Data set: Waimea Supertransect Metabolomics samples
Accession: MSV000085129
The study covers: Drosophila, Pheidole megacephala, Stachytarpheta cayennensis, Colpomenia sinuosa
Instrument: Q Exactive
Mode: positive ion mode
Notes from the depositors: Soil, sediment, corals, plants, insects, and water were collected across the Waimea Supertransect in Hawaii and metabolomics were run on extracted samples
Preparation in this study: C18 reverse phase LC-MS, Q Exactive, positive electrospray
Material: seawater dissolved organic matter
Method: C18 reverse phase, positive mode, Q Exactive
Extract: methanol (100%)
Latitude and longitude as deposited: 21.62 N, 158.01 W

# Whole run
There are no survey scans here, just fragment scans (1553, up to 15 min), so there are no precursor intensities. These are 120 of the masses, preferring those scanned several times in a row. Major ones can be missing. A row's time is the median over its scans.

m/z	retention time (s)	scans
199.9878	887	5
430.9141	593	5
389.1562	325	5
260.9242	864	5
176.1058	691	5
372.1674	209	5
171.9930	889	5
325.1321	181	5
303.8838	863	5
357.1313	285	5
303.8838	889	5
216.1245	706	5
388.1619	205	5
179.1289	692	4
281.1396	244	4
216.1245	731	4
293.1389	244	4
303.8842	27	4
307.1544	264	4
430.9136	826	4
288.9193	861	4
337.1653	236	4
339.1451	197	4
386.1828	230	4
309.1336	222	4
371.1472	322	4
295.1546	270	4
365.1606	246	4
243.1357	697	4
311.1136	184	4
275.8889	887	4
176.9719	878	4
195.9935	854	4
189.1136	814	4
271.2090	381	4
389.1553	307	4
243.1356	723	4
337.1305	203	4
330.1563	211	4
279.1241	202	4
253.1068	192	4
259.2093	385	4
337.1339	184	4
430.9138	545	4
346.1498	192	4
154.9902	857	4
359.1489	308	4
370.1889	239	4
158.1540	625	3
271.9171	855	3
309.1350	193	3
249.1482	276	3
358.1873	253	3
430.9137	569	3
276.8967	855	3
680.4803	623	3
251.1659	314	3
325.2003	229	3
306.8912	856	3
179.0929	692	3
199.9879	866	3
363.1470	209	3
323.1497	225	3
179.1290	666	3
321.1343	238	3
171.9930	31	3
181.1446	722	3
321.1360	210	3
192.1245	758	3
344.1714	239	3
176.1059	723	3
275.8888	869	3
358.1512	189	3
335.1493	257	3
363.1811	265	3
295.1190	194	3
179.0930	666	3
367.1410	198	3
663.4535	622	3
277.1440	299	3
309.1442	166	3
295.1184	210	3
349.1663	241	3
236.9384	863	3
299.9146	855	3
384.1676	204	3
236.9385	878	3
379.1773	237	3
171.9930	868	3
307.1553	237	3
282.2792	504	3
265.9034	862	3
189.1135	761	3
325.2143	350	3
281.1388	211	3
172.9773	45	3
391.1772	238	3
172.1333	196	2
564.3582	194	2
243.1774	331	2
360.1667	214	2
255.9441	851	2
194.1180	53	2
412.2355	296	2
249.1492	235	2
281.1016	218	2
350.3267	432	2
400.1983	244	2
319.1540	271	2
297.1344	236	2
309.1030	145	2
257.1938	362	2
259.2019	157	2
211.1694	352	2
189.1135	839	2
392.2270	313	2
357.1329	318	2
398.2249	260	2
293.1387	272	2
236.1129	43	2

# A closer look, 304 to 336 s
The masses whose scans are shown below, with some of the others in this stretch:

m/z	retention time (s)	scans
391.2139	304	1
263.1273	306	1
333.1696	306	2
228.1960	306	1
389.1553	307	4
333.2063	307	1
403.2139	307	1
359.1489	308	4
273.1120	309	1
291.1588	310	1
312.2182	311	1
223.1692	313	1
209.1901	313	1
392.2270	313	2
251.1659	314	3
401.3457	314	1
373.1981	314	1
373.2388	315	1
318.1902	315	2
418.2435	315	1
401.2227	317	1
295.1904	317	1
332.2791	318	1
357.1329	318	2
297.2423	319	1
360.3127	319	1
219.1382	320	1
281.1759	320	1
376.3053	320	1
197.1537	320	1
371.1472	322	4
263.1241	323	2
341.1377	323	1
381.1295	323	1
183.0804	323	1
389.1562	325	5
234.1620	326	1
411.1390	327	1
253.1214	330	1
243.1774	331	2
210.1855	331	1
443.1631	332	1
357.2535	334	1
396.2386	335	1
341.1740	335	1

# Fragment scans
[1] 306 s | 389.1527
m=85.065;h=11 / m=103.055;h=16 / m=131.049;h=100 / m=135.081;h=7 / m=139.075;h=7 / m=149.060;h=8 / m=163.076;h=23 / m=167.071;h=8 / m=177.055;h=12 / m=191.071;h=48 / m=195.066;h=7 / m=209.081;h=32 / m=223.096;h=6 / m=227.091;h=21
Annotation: By mass alone: 135.081 C9H11O+, 103.055 C8H7+, 85.065 C5H9O+.

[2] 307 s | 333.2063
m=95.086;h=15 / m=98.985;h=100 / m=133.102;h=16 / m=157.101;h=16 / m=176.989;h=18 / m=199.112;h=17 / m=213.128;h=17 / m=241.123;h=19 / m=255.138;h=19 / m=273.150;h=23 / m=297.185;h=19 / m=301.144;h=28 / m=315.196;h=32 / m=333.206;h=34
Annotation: Composition C20H29O4+; not identified further.
Assigned peaks: 95.086: C7H11+; 133.102: C10H13+; 157.101: C12H13+; 199.112: C14H15O+; 213.128: C15H17O+; 255.138: C17H19O2+; 273.150: C17H21O3+; 297.185: C20H25O2+; 315.196: C20H27O3+; 333.206: precursor

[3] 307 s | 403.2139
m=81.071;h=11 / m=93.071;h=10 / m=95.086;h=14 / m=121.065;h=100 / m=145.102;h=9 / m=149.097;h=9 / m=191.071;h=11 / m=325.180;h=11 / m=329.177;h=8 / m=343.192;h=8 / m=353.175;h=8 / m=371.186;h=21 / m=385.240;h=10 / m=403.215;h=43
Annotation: By mass alone: 149.097 C10H13O+, 145.102 C11H13+, 121.065 C8H9O+, 95.086 C7H11+, 93.071 C7H9+, 81.071 C6H9+.

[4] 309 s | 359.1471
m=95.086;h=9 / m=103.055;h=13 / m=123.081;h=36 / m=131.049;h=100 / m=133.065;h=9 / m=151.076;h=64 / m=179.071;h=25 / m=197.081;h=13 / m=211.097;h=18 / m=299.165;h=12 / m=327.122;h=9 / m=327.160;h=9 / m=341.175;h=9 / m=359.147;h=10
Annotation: Best ion formula, uncertain: C18H24NaO6+. Another ion of the same compound would help confirm this.
Assigned peaks: 95.086: C7H11+; 103.055: C8H7+; 123.081: C8H11O+; 131.049: C9H7O+; 133.065: C9H9O+; 151.076: C9H11O2+; 179.071: C10H11O3+; 197.081: C10H13O4+; 211.097: C11H15O4+; 327.122: C17H20NaO5+; 359.147: precursor

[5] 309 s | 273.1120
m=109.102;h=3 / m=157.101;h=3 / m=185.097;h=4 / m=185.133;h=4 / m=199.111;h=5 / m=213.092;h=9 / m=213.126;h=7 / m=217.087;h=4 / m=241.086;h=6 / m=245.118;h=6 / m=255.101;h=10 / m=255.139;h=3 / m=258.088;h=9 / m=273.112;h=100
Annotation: Composition C16H17O4+; not identified further.
Assigned peaks: 109.102: C8H13+; 157.101: C12H13+; 185.097: C13H13O+; 185.133: C14H17+; 199.111: C14H15O+; 213.092: C14H13O2+; 217.087: C13H13O3+; 245.118: C15H17O3+; 273.112: precursor

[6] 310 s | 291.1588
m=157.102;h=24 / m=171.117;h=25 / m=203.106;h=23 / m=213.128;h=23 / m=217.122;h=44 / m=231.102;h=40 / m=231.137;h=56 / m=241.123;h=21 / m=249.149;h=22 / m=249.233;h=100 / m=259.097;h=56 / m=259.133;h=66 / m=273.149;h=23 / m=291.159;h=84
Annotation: Composition C17H23O4+; not identified further.
Assigned peaks: 157.102: C12H13+; 171.117: C13H15+; 213.128: C15H17O+; 217.122: C14H17O2+; 231.102: C14H15O3+; 241.123: C16H17O2+; 249.149: C15H21O3+; 259.133: C16H19O3+; 273.149: C17H21O3+; 291.159: precursor

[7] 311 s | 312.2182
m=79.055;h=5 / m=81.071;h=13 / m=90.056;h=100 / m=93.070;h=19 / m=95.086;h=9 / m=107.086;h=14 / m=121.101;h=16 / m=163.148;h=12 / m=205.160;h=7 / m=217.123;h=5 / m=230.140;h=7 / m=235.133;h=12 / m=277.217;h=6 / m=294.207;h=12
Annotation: Composition C17H30NO4+; not identified further. Class: Carboxylic acids and derivatives.
Assigned peaks: 79.055: C6H7+; 81.071: C6H9+; 90.056: C3H8NO2+; 93.070: C7H9+; 95.086: C7H11+; 107.086: C8H11+; 121.101: C9H13+; 163.148: C12H19+; 205.160: C14H21O+; 217.123: C14H17O2+; 230.140: C11H20NO4+; 235.133: C14H19O3+; 294.207: C17H28NO3+

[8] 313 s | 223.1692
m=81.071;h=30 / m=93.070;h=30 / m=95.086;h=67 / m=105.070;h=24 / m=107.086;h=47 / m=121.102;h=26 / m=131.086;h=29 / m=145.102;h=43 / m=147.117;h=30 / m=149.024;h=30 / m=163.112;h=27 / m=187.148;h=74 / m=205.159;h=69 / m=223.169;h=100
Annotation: Ion C14H23O2+, likely [M+H]+ of C14H22O2; structure open.
Assigned peaks: 81.071: C6H9+; 93.070: C7H9+; 95.086: C7H11+; 105.070: C8H9+; 107.086: C8H11+; 121.102: C9H13+; 145.102: C11H13+; 147.117: C11H15+; 163.112: C11H15O+; 187.148: C14H19+; 205.159: C14H21O+; 223.169: precursor

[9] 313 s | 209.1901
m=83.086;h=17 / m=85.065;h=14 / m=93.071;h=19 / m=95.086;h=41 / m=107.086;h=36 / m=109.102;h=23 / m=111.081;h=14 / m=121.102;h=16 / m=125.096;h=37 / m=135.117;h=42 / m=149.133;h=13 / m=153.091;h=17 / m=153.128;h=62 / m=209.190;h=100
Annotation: Composition C14H25O+; not identified further.
Assigned peaks: 83.086: C6H11+; 85.065: C5H9O+; 93.071: C7H9+; 95.086: C7H11+; 107.086: C8H11+; 109.102: C8H13+; 111.081: C7H11O+; 121.102: C9H13+; 125.096: C8H13O+; 135.117: C10H15+; 149.133: C11H17+; 153.128: C10H17O+; 209.190: precursor

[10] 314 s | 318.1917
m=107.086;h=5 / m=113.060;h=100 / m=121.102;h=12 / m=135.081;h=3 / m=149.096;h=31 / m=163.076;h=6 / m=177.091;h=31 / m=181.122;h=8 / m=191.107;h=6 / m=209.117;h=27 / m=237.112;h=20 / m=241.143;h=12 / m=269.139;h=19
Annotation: Ion C15H28NO6+, likely [M+NH4]+ of C15H24O6; structure open.
Structure candidates for C15H24O6 [M+NH4]+, most likely first: 7% 2-[2-(2-prop-2-enoyloxypropoxy)propoxy]propyl prop-2-enoate, C=CC(=O)OCC(C)OCC(C)OCC(C)OC(=O)C=C; 4% C=C(C)C(=O)OCCOCCCOCCOC(=O)C(=C)C; 89% other
Assigned peaks: 107.086: C8H11+; 113.060: C6H9O2+; 121.102: C9H13+; 149.096: C10H13O+; 163.076: C10H11O2+; 181.122: C11H17O2+; 191.107: C12H15O2+; 209.117: C12H17O3+; 237.112: C13H17O4+; 241.143: C13H21O4+; 269.139: C14H21O5+

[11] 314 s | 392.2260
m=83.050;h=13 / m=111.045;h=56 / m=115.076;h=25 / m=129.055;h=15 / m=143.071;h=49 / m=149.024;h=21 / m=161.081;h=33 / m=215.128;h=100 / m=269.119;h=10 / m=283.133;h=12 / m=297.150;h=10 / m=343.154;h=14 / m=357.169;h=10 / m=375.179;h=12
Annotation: Ion C18H34NO8+, likely [M+NH4]+ of C18H30O8; structure open.
Assigned peaks: 83.050: C5H7O+; 111.045: C6H7O2+; 115.076: C6H11O2+; 129.055: C6H9O3+; 143.071: C7H11O3+; 149.024: C8H5O3+; 161.081: C7H13O4+; 215.128: C11H19O4+

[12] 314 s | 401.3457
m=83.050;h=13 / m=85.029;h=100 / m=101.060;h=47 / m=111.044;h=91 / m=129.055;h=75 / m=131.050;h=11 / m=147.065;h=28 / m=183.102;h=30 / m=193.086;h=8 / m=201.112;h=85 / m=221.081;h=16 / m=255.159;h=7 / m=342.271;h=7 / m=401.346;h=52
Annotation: By mass alone: 129.055 C6H9O3+, 111.044 C6H7O2+, 101.060 C5H9O2+, 85.029 C4H5O2+, 83.050 C5H7O+.

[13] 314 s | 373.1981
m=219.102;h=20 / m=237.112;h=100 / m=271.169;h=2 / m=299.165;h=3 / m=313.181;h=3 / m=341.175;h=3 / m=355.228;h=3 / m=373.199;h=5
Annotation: Best ion formula, uncertain: C20H30NaO5+. A better scan would help confirm this.
Assigned peaks: 219.102: C13H15O3+; 237.112: C13H17O4+; 373.199: precursor

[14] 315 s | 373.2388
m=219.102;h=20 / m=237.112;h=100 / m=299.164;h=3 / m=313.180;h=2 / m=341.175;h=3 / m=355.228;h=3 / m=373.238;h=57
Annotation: Best ion formula, uncertain: C23H33O4+.
Assigned peaks: 219.102: C13H15O3+; 237.112: C13H17O4+; 373.238: precursor

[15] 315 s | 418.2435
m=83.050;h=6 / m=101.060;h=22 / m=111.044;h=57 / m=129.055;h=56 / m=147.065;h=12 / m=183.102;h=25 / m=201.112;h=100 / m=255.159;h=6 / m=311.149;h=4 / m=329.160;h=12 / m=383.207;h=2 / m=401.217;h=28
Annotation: [M+NH4]+ of C20H32O8. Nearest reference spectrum (AA-BD)2 cylic, C1(=O)CCCCC(=O)OCCCCOC(=O)CCCCC(=O)OCCCCO1; the fit is partial, so an isomer is as likely.
Assigned peaks: 83.050: C5H7O+; 101.060: C5H9O2+; 111.044: C6H7O2+; 129.055: C6H9O3+; 147.065: C6H11O4+; 183.102: C10H15O3+; 201.112: C10H17O4+; 255.159: C14H23O4+; 401.217: C20H33O8+

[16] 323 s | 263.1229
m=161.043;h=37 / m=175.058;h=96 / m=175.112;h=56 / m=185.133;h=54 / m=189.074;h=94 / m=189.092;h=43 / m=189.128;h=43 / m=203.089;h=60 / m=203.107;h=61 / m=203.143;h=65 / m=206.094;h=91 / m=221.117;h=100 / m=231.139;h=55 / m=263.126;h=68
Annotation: Unknown.

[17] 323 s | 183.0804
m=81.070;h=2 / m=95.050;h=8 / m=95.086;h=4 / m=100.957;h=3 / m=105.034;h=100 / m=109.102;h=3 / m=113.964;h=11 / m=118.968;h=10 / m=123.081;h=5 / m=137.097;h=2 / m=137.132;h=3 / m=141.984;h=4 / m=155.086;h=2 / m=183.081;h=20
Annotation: [M+H]+ of C13H10O, probably Benzophenone, O=C(c1ccccc1)c1ccccc1. Class: Benzene and substituted derivatives.
Structure candidates for C13H10O [M+H]+, most likely first: 87% Benzophenone, O=C(c1ccccc1)c1ccccc1; 13% other
Assigned peaks: 95.050: C6H7O+; 105.034: C7H5O+ benzoyl; 183.081: precursor

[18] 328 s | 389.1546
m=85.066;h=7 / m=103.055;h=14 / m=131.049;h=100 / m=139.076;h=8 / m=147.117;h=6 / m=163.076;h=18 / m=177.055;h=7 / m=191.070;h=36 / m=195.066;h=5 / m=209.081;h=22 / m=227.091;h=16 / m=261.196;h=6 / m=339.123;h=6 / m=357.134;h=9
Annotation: By mass alone: 147.117 C11H15+, 103.055 C8H7+, 85.066 C5H9O+. Candidate ion formulas, none certain: C16H25N2O9+, score 0.11.

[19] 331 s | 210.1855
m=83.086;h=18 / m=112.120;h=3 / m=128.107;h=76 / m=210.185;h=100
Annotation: Ion C13H24NO+, likely [M+H]+ of C13H23NO; structure open.
Structure candidates for C13H23NO [M+H]+, most likely first: 5% N,N-dicyclohexylformamide, O=CN(C1CCCCC1)C1CCCCC1; 5% N-cyclohexylcyclohexanecarboxamide, O=C(NC1CCCCC1)C1CCCCC1; 90% other
Assigned peaks: 83.086: C6H11+; 128.107: C7H14NO+; 210.185: precursor

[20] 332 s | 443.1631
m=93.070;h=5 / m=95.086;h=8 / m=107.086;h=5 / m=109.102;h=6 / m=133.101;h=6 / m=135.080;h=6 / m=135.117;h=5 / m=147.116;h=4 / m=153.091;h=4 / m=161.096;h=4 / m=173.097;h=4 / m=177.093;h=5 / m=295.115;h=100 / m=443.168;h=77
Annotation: Best ion formula, uncertain: C23H27N2O5S+. Class: Benzene and substituted derivatives.
Structure candidates for C23H26N2O5S [M+H]+, most likely first: 14% COc1ccc(CC(=O)N(CC2CCCO2)c2nc3c(OC)ccc(OC)c3s2)cc1; 5% CCOCCn1c(=NC(=O)Cc2cccc(OC)c2)sc2cc(C(=O)OCC)ccc21; 81% other
Assigned peaks: 93.070: C7H9+; 95.086: C7H11+; 107.086: C8H11+; 109.102: C8H13+; 133.101: C10H13+; 135.080: C9H11O+; 135.117: C10H15+; 153.091: C9H13O2+; 161.096: C11H13O+; 295.115: C19H19OS+; 443.168: precursor

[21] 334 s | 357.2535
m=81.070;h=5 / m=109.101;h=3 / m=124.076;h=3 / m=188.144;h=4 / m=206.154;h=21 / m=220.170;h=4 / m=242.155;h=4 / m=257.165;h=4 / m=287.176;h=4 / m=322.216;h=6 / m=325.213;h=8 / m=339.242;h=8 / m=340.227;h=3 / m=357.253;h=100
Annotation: Losses from the precursor: NH3 to 340.227. By mass alone: 124.076 C7H10NO+, 109.101 C8H13+, 81.070 C6H9+.

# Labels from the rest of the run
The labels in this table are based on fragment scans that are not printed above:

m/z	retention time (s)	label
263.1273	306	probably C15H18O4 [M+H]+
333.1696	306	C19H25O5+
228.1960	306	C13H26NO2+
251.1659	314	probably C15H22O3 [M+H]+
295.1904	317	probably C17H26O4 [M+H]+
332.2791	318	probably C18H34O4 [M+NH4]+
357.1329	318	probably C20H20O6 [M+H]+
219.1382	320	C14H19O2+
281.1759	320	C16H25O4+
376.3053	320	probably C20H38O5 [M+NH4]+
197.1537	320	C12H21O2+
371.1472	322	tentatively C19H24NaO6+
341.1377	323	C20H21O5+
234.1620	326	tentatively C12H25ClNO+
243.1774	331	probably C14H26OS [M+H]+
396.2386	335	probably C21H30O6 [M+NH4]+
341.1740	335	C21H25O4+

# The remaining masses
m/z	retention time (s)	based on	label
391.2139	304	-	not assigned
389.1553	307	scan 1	not assigned
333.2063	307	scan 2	C20H29O4+
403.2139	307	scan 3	not assigned
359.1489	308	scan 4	tentatively C18H24NaO6+
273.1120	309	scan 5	C16H17O4+
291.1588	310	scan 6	C17H23O4+
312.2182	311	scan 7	C17H30NO4+
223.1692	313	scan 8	probably C14H22O2 [M+H]+
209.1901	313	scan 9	C14H25O+
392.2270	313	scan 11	probably C18H30O8 [M+NH4]+
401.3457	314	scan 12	not assigned
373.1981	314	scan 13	tentatively C20H30NaO5+
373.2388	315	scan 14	tentatively C23H33O4+
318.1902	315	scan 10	probably C15H24O6 [M+NH4]+
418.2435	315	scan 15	tentatively (AA-BD)2 cylic or an isomer, C20H32O8 [M+NH4]+, usually a lab contaminant
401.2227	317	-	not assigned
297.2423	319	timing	probably [M+H-H2O]+ of the molecule that gives 332.2791 (C18H34O4)
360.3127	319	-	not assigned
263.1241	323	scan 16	not assigned
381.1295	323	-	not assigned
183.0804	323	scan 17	likely Benzophenone, C13H10O [M+H]+, usually a lab contaminant
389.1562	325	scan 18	not assigned
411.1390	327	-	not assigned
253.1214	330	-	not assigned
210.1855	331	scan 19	probably C13H23NO [M+H]+
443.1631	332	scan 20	tentatively C23H27N2O5S+
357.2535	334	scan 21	not assigned

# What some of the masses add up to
- At 318 s, 2 masses probably come from one molecule, C18H34O4: 332.2791 [M+NH4]+ and 297.2423 [M+H-H2O]+.